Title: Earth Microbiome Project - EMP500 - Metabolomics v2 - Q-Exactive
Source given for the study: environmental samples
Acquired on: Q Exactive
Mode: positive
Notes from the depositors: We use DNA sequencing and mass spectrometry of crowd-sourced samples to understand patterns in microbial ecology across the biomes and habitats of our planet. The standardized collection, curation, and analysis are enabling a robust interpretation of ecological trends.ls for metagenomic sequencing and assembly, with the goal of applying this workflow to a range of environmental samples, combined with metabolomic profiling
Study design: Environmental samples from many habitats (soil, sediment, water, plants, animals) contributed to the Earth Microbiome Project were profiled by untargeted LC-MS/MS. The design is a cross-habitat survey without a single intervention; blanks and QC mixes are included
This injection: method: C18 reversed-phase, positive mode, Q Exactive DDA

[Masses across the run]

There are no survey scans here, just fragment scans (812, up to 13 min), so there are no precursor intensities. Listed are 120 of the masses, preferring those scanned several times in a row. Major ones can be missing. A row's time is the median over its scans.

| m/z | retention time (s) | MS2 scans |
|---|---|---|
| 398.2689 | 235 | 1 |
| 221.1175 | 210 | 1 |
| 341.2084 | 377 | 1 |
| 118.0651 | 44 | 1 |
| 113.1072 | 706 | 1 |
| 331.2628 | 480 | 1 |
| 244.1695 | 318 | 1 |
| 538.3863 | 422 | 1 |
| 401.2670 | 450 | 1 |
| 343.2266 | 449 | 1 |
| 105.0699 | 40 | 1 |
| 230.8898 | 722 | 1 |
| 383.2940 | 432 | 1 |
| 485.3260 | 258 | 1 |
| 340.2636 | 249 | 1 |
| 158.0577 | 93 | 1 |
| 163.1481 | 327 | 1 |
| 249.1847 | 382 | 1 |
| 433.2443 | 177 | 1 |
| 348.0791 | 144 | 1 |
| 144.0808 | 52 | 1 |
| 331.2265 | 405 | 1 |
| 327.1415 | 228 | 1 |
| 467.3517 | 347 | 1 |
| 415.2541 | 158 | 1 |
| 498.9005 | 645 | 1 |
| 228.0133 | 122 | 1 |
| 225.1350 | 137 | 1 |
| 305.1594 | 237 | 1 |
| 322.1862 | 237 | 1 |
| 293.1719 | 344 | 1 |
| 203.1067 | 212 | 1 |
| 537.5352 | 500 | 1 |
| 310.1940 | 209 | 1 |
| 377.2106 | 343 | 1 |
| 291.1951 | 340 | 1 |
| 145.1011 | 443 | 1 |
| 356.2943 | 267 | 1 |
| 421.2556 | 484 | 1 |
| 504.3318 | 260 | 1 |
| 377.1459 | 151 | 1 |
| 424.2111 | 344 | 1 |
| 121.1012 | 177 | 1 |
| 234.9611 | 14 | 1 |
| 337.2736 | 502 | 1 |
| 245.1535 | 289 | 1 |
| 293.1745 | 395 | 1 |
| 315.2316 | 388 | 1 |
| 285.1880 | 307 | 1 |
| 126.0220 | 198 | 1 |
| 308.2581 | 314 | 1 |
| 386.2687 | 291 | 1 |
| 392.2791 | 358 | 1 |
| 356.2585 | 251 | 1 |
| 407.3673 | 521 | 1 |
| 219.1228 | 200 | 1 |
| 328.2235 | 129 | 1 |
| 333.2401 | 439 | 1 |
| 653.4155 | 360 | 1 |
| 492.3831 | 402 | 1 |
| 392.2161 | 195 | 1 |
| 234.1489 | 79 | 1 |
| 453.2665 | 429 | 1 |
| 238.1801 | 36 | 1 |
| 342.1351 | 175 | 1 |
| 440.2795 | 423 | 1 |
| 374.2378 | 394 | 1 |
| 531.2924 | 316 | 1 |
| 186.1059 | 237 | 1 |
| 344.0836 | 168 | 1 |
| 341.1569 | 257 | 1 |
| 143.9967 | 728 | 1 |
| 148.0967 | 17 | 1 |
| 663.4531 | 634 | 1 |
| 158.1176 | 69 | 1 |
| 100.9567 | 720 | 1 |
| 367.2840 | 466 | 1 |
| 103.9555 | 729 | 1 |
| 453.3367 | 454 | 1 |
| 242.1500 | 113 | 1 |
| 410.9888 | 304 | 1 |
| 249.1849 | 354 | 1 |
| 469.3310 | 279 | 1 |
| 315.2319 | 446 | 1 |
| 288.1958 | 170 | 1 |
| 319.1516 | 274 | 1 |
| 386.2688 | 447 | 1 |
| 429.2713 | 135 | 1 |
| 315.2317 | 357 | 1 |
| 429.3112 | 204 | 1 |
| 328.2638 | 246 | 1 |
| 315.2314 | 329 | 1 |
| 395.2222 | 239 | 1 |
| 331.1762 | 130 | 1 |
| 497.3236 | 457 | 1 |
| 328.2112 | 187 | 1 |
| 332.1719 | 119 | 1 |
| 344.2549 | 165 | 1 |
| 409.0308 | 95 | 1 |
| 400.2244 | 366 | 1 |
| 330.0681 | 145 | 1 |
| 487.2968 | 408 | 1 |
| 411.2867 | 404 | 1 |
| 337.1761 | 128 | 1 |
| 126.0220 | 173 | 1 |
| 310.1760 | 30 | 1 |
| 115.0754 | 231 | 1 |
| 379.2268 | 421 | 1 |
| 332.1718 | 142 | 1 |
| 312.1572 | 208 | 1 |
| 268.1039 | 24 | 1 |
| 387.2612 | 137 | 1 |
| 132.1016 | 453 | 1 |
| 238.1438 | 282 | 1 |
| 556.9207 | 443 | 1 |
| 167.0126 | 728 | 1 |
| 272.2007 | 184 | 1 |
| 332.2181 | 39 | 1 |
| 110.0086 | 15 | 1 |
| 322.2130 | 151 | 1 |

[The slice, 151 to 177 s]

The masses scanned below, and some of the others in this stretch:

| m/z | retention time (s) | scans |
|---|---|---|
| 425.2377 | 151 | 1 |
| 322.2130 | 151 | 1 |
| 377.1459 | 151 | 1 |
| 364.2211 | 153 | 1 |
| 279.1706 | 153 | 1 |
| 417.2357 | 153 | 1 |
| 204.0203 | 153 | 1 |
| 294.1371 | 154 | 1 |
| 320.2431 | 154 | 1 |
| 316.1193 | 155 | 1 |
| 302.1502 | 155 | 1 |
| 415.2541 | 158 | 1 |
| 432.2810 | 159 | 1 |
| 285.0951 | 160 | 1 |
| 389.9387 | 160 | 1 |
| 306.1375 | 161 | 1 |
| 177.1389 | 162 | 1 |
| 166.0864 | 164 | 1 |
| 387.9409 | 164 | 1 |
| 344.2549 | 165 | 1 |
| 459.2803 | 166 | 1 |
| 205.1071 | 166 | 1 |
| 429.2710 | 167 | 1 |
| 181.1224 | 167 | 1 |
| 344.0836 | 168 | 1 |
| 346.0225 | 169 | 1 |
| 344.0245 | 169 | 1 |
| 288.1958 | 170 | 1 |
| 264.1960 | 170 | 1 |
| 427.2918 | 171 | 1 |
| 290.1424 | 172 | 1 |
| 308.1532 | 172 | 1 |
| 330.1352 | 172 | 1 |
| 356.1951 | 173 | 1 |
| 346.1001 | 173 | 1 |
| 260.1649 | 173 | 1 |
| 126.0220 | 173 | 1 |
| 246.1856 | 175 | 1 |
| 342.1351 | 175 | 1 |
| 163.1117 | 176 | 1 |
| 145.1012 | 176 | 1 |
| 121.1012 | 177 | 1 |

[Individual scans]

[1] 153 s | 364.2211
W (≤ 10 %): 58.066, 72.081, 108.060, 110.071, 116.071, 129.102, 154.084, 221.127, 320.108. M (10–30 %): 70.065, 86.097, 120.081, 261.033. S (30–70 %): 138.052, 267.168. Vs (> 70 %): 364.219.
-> C17H31N3NaO4+; most likely C17H31N3O4 as [M+Na]+. No structure assigned.
Possible structures for C17H31N3O4 [M+Na]+ (probability):
  Ile-Leu-Pro, CCC(C)C(N)C(=O)NC(CC(C)C)C(=O)N1CCCC1C(=O)O (0.06)
  Ile-Ile-Pro, CCC(C)C(N)C(=O)NC(C(=O)N1CCCC1C(=O)O)C(C)CC (0.05)
  none of these (0.89)

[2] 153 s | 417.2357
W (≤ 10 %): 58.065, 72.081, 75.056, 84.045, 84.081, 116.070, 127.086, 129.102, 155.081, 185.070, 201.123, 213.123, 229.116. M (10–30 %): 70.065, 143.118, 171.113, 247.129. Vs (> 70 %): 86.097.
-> C18H33N4O7+; most likely C18H32N4O7 as [M+H]+. No structure assigned.

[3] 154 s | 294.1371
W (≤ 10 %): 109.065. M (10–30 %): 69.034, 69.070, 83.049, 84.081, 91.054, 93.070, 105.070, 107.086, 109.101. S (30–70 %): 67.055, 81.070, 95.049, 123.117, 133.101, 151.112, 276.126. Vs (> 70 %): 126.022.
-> Tentatively the lipid FA 10:1;O amide of taurine (C12H23NO5S, [M+H]+).

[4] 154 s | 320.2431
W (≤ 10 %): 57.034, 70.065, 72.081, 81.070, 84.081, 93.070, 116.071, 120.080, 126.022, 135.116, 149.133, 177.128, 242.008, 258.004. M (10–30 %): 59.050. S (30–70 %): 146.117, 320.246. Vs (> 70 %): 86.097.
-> Tentative composition C16H34NO5+. Another ion of the same compound would help confirm this.

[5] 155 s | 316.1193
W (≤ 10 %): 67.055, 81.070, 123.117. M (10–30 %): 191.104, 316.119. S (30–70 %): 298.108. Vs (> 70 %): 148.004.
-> Comes out with scan 3, and together they fit one molecule, C12H23NO5S, as [M+H]+ there and [M+Na]+ here. The ion is then C12H23NNaO5S+.

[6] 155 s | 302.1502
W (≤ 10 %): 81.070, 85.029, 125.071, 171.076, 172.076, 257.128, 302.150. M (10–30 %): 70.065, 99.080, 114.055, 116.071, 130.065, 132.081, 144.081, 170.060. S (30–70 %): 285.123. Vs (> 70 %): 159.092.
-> Tentative: trp-pro (C16H19N3O3, [M+H]+), C(=O)(O)C1CCCN1C(=O)C(N)Cc1c[nH]c2ccccc12, or a close isomer. Belongs to Organic acids and derivatives > Carboxylic acids and derivatives.

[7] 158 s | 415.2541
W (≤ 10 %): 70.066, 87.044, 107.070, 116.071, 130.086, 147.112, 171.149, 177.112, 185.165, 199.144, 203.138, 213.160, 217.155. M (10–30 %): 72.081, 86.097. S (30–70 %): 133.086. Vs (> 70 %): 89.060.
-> Small ions: 133.086 C6H13O3+, 89.060 C4H9O2+, 87.044 C4H7O2+, 86.097 C5H12N+, 72.081 C4H10N+. Commonly read as 133.086 (polyethylene glycol unit), 89.060 (polyethylene glycol unit), 86.097 (leucine or isoleucine immonium), though other structures fit.

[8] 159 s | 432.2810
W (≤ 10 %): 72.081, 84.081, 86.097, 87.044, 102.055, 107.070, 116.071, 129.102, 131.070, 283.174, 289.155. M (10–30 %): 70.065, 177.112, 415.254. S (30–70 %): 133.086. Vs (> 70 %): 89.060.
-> Likely Nonaethylene glycol, OCCOCCOCCOCCOCCOCCOCCOCCOCCO (C18H38O10, [M+NH4]+). Class: Organooxygen compounds.
Possible structures for C18H38O10 [M+NH4]+ (probability):
  Nonaethylene glycol, OCCOCCOCCOCCOCCOCCOCCOCCOCCO (0.86)
  none of these (0.14)

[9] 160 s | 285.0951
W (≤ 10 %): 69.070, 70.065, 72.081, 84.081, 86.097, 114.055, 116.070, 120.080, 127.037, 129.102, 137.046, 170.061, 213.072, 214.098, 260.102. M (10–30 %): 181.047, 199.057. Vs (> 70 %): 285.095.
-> Small ions: 129.102 C6H13N2O+, 116.070 C5H10NO2+, 84.081 C5H10N+, 72.081 C4H10N+, 70.065 C4H8N+. Commonly read as 70.065 (proline immonium), though other structures fit.

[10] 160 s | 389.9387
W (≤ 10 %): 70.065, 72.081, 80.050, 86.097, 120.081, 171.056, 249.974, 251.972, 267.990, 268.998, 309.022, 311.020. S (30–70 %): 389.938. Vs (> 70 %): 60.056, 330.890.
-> Small ions: 86.097 C5H12N+, 70.065 C4H8N+.

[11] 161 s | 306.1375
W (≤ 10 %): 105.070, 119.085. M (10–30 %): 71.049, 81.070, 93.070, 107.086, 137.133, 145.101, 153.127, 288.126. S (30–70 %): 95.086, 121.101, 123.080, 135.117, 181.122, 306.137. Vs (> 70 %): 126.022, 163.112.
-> C13H24NO5S+; most likely C13H23NO5S as [M+H]+. No structure assigned.

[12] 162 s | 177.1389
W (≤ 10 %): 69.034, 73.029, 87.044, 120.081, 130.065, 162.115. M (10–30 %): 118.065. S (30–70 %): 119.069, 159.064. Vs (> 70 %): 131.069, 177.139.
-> Tentative composition C11H17N2+. Much of the strong signal is not assigned to this ion.

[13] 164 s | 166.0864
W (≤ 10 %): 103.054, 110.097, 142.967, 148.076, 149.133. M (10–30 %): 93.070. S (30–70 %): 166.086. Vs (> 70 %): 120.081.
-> Composition C9H12NO2+; not identified further. Class: Carboxylic acids and derivatives.

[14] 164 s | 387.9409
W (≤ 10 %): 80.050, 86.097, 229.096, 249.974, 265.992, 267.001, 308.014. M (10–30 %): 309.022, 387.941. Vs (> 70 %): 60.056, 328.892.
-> C11H12Br2N5O+; most likely C11H11Br2N5O as [M+H]+. No structure assigned. Class: Carboxylic acids and derivatives.
Possible structures for C11H11Br2N5O [M+H]+ (probability):
  cylindradine A, NC1=NC2c3[nH]c(Br)c(Br)c3C(=O)N3CCCC23N1 (0.17)
  Dibromoisophakellin, N=C1NC2c3c([nH]c(Br)c3Br)C(=O)N3CCCC23N1 (0.13)
  Dibromophakellin - CASMI2016 Category 1 - Challenge 6, NC1=NC2n3c(cc(Br)c3Br)C(=O)N3CCCC23N1 (0.06)
  none of these (0.64)

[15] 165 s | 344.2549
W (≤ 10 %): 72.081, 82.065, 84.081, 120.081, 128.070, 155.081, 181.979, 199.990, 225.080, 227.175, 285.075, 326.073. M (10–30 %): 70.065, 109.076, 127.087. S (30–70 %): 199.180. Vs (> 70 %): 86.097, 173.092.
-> C17H34N3O4+; most likely C17H33N3O4 as [M+H]+. No structure assigned. A better scan would help confirm this.

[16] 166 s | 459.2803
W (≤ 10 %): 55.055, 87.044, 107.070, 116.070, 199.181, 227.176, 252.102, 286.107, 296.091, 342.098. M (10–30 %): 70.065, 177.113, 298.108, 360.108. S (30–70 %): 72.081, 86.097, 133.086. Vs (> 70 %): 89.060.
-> Small ions: 133.086 C6H13O3+, 89.060 C4H9O2+, 86.097 C5H12N+, 72.081 C4H10N+, 70.065 C4H8N+. Commonly read as 133.086 (polyethylene glycol unit), 89.060 (polyethylene glycol unit), 86.097 (leucine or isoleucine immonium), though other structures fit.

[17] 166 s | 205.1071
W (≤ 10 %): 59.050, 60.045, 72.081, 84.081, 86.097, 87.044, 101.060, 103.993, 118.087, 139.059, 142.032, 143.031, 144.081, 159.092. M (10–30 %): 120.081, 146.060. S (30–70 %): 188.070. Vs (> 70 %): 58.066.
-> Small ions: 120.081 C8H10N+, 86.097 C5H12N+, 58.066 C3H8N+.

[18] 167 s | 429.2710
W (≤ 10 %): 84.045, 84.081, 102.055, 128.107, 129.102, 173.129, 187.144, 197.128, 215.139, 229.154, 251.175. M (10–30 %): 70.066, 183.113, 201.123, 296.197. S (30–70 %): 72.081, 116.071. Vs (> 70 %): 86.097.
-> C20H37N4O6+; most likely C20H36N4O6 as [M+H]+. No structure assigned.

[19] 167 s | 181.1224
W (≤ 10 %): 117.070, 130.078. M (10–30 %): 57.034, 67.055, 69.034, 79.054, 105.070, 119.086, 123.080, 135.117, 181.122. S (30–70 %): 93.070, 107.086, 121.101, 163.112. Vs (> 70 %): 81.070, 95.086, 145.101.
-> Composition C11H17O2+; not identified further.

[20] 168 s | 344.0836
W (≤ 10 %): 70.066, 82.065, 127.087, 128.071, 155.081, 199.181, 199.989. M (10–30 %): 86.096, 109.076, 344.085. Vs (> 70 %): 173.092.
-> Candidate ion formulas, none certain: C11H14N5O8+ 0.88. If right, neutral C11H13N5O8, [M+H]+. Small ions: 173.092 C7H13N2O3+, 155.081 C7H11N2O2+, 127.087 C6H11N2O+, 109.076 C6H9N2+, 86.096 C5H12N+.

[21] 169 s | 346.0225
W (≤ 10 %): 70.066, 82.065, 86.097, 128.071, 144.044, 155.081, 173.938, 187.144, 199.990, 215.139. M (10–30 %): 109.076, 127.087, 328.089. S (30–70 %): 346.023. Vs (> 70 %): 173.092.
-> Small ions: 127.087 C6H11N2O+, 109.076 C6H9N2+, 86.097 C5H12N+.

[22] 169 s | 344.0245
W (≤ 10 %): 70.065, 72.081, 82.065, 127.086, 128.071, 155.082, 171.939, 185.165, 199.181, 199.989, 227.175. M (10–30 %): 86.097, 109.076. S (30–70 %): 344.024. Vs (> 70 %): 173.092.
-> Tentatively manzacidin A, CC1(COC(=O)c2cc(Br)c[nH]2)CC(C(=O)O)N=CN1 (C12H14BrN3O4, [M+H]+). A better scan would help confirm this.
Possible structures for C12H14BrN3O4 [M+H]+ (probability):
  manzacidin A, CC1(COC(=O)c2cc(Br)c[nH]2)CC(C(=O)O)N=CN1 (0.60)
  CC1(COC(=O)c2ccc(Br)[nH]2)CC(C(=O)O)N=CN1 (0.03)
  none of these (0.37)

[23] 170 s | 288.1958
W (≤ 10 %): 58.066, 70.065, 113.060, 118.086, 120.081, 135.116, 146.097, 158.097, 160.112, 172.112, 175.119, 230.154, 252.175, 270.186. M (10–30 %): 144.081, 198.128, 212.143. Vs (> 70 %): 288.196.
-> Composition C18H26NO2+; not identified further.

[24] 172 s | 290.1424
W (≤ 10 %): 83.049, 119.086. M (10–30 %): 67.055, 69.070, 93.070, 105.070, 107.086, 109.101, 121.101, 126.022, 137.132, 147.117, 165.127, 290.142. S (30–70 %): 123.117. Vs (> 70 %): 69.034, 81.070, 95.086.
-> C13H24NO4S+; most likely C13H23NO4S as [M+H]+. No structure assigned.

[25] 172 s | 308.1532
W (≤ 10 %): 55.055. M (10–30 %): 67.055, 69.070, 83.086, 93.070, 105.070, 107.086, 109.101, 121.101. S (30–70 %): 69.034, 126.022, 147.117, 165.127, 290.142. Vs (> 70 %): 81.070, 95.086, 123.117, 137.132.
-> Tentatively the lipid FA 11:1;O amide of taurine (C13H25NO5S, [M+H]+).

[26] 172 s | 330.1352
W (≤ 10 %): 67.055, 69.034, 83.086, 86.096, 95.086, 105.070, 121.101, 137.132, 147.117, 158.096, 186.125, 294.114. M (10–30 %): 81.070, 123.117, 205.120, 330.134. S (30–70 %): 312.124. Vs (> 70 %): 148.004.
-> Comes out with scan 25, and together they fit one molecule, C13H25NO5S, as [M+H]+ there and [M+Na]+ here. That would make the ion C13H25NNaO5S+.

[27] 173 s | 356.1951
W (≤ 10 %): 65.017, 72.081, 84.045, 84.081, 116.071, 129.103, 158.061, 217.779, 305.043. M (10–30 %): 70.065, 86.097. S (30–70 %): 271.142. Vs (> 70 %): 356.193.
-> C18H27N3NaO3+; most likely C18H27N3O3 as [M+Na]+. No structure assigned. Another ion of the same compound would help confirm this.

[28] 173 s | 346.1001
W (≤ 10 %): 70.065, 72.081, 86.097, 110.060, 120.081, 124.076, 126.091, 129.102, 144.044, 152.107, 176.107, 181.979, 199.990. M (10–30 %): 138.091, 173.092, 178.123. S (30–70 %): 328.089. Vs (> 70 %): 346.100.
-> Candidate ion formulas, none certain: C11H16N5O8+ 0.37; C14H17N3NaO6+ 0.11. Neutral losses: H2O to 328.089. Small ions: 173.092 C7H13N2O3+, 152.107 C9H14NO+, 138.091 C8H12NO+, 86.097 C5H12N+, 72.081 C4H10N+.

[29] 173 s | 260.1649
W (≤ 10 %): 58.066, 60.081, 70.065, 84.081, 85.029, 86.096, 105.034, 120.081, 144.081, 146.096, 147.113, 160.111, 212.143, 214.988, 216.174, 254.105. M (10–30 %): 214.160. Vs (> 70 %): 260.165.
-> Composition C16H22NO2+; not identified further.

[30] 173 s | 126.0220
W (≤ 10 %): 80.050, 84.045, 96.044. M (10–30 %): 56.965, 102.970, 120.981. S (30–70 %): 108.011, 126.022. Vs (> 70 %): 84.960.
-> Tentatively Taurine, NCCS(=O)(=O)O (C2H7NO3S, [M+H]+). Much of the strong signal is not assigned to this ion.

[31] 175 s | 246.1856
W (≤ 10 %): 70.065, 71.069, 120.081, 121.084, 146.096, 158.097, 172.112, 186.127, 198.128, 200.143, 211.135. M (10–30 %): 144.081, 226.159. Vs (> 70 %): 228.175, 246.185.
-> Composition C16H24NO+; not identified further.

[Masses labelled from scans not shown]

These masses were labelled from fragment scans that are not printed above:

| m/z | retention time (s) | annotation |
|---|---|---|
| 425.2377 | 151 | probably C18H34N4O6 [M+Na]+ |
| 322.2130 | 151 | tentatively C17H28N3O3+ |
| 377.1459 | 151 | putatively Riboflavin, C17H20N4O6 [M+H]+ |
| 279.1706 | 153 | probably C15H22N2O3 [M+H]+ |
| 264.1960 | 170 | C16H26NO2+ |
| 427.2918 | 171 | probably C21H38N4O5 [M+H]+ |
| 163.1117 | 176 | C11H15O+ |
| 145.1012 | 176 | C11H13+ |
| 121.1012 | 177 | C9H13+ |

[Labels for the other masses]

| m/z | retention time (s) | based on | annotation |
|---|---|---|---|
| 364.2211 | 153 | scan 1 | probably C17H31N3O4 [M+Na]+ |
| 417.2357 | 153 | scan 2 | probably C18H32N4O7 [M+H]+ |
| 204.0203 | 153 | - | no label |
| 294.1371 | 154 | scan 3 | tentatively FA 10:1;O amide of taurine, C12H23NO5S [M+H]+ |
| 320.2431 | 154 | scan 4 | tentatively C16H34NO5+ |
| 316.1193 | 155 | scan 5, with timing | probably [M+Na]+ of the molecule that gives 294.1371 (tentatively FA 10:1;O amide of taurine) |
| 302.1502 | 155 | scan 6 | tentatively trp-pro or an isomer, C16H19N3O3 [M+H]+ |
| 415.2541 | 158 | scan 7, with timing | probably [M+H]+ of the molecule that gives 432.2810 (likely Nonaethylene glycol), usually a lab contaminant |
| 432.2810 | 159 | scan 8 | likely Nonaethylene glycol, C18H38O10 [M+NH4]+, usually a lab contaminant |
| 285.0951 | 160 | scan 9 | no label |
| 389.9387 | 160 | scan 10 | no label |
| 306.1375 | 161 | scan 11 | probably C13H23NO5S [M+H]+ |
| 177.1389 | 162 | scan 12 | tentatively C11H17N2+ (the spectrum may be mixed) |
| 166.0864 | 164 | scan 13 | C9H12NO2+ |
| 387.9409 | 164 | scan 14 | probably C11H11Br2N5O [M+H]+ |
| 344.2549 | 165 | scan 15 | probably C17H33N3O4 [M+H]+ |
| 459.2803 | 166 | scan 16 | no label |
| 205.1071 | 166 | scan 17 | no label |
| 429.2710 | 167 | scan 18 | probably C20H36N4O6 [M+H]+ |
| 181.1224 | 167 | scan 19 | C11H17O2+ |
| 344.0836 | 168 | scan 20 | no label |
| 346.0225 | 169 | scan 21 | no label |
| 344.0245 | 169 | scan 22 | tentatively manzacidin A, C12H14BrN3O4 [M+H]+ |
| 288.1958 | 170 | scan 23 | C18H26NO2+ |
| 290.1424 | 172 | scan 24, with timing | probably [M+H-H2O]+ of the molecule that gives 308.1532 (tentatively FA 11:1;O amide of taurine) |
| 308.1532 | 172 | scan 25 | tentatively FA 11:1;O amide of taurine, C13H25NO5S [M+H]+ |
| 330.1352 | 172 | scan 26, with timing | probably [M+Na]+ of the molecule that gives 308.1532 (tentatively FA 11:1;O amide of taurine) |
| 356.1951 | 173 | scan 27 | probably C18H27N3O3 [M+Na]+ |
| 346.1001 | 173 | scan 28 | no label |
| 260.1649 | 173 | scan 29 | C16H22NO2+ |
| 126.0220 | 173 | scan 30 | tentatively Taurine, C2H7NO3S [M+H]+ (the spectrum may be mixed) |
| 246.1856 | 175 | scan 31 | C16H24NO+ |
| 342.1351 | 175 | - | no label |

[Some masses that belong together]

- At 154 s, 2 masses probably come from one molecule, tentatively FA 10:1;O amide of taurine (C12H23NO5S): 294.1371 [M+H]+ and 316.1193 [M+Na]+.
- At 159 s, 2 masses probably come from one molecule, likely Nonaethylene glycol (C18H38O10), usually a lab contaminant: 432.2810 [M+NH4]+ and 415.2541 [M+H]+.
- At 172 s, 3 masses probably come from one molecule, tentatively FA 11:1;O amide of taurine (C13H25NO5S): 308.1532 [M+H]+, 330.1352 [M+Na]+ and 290.1424 [M+H-H2O]+.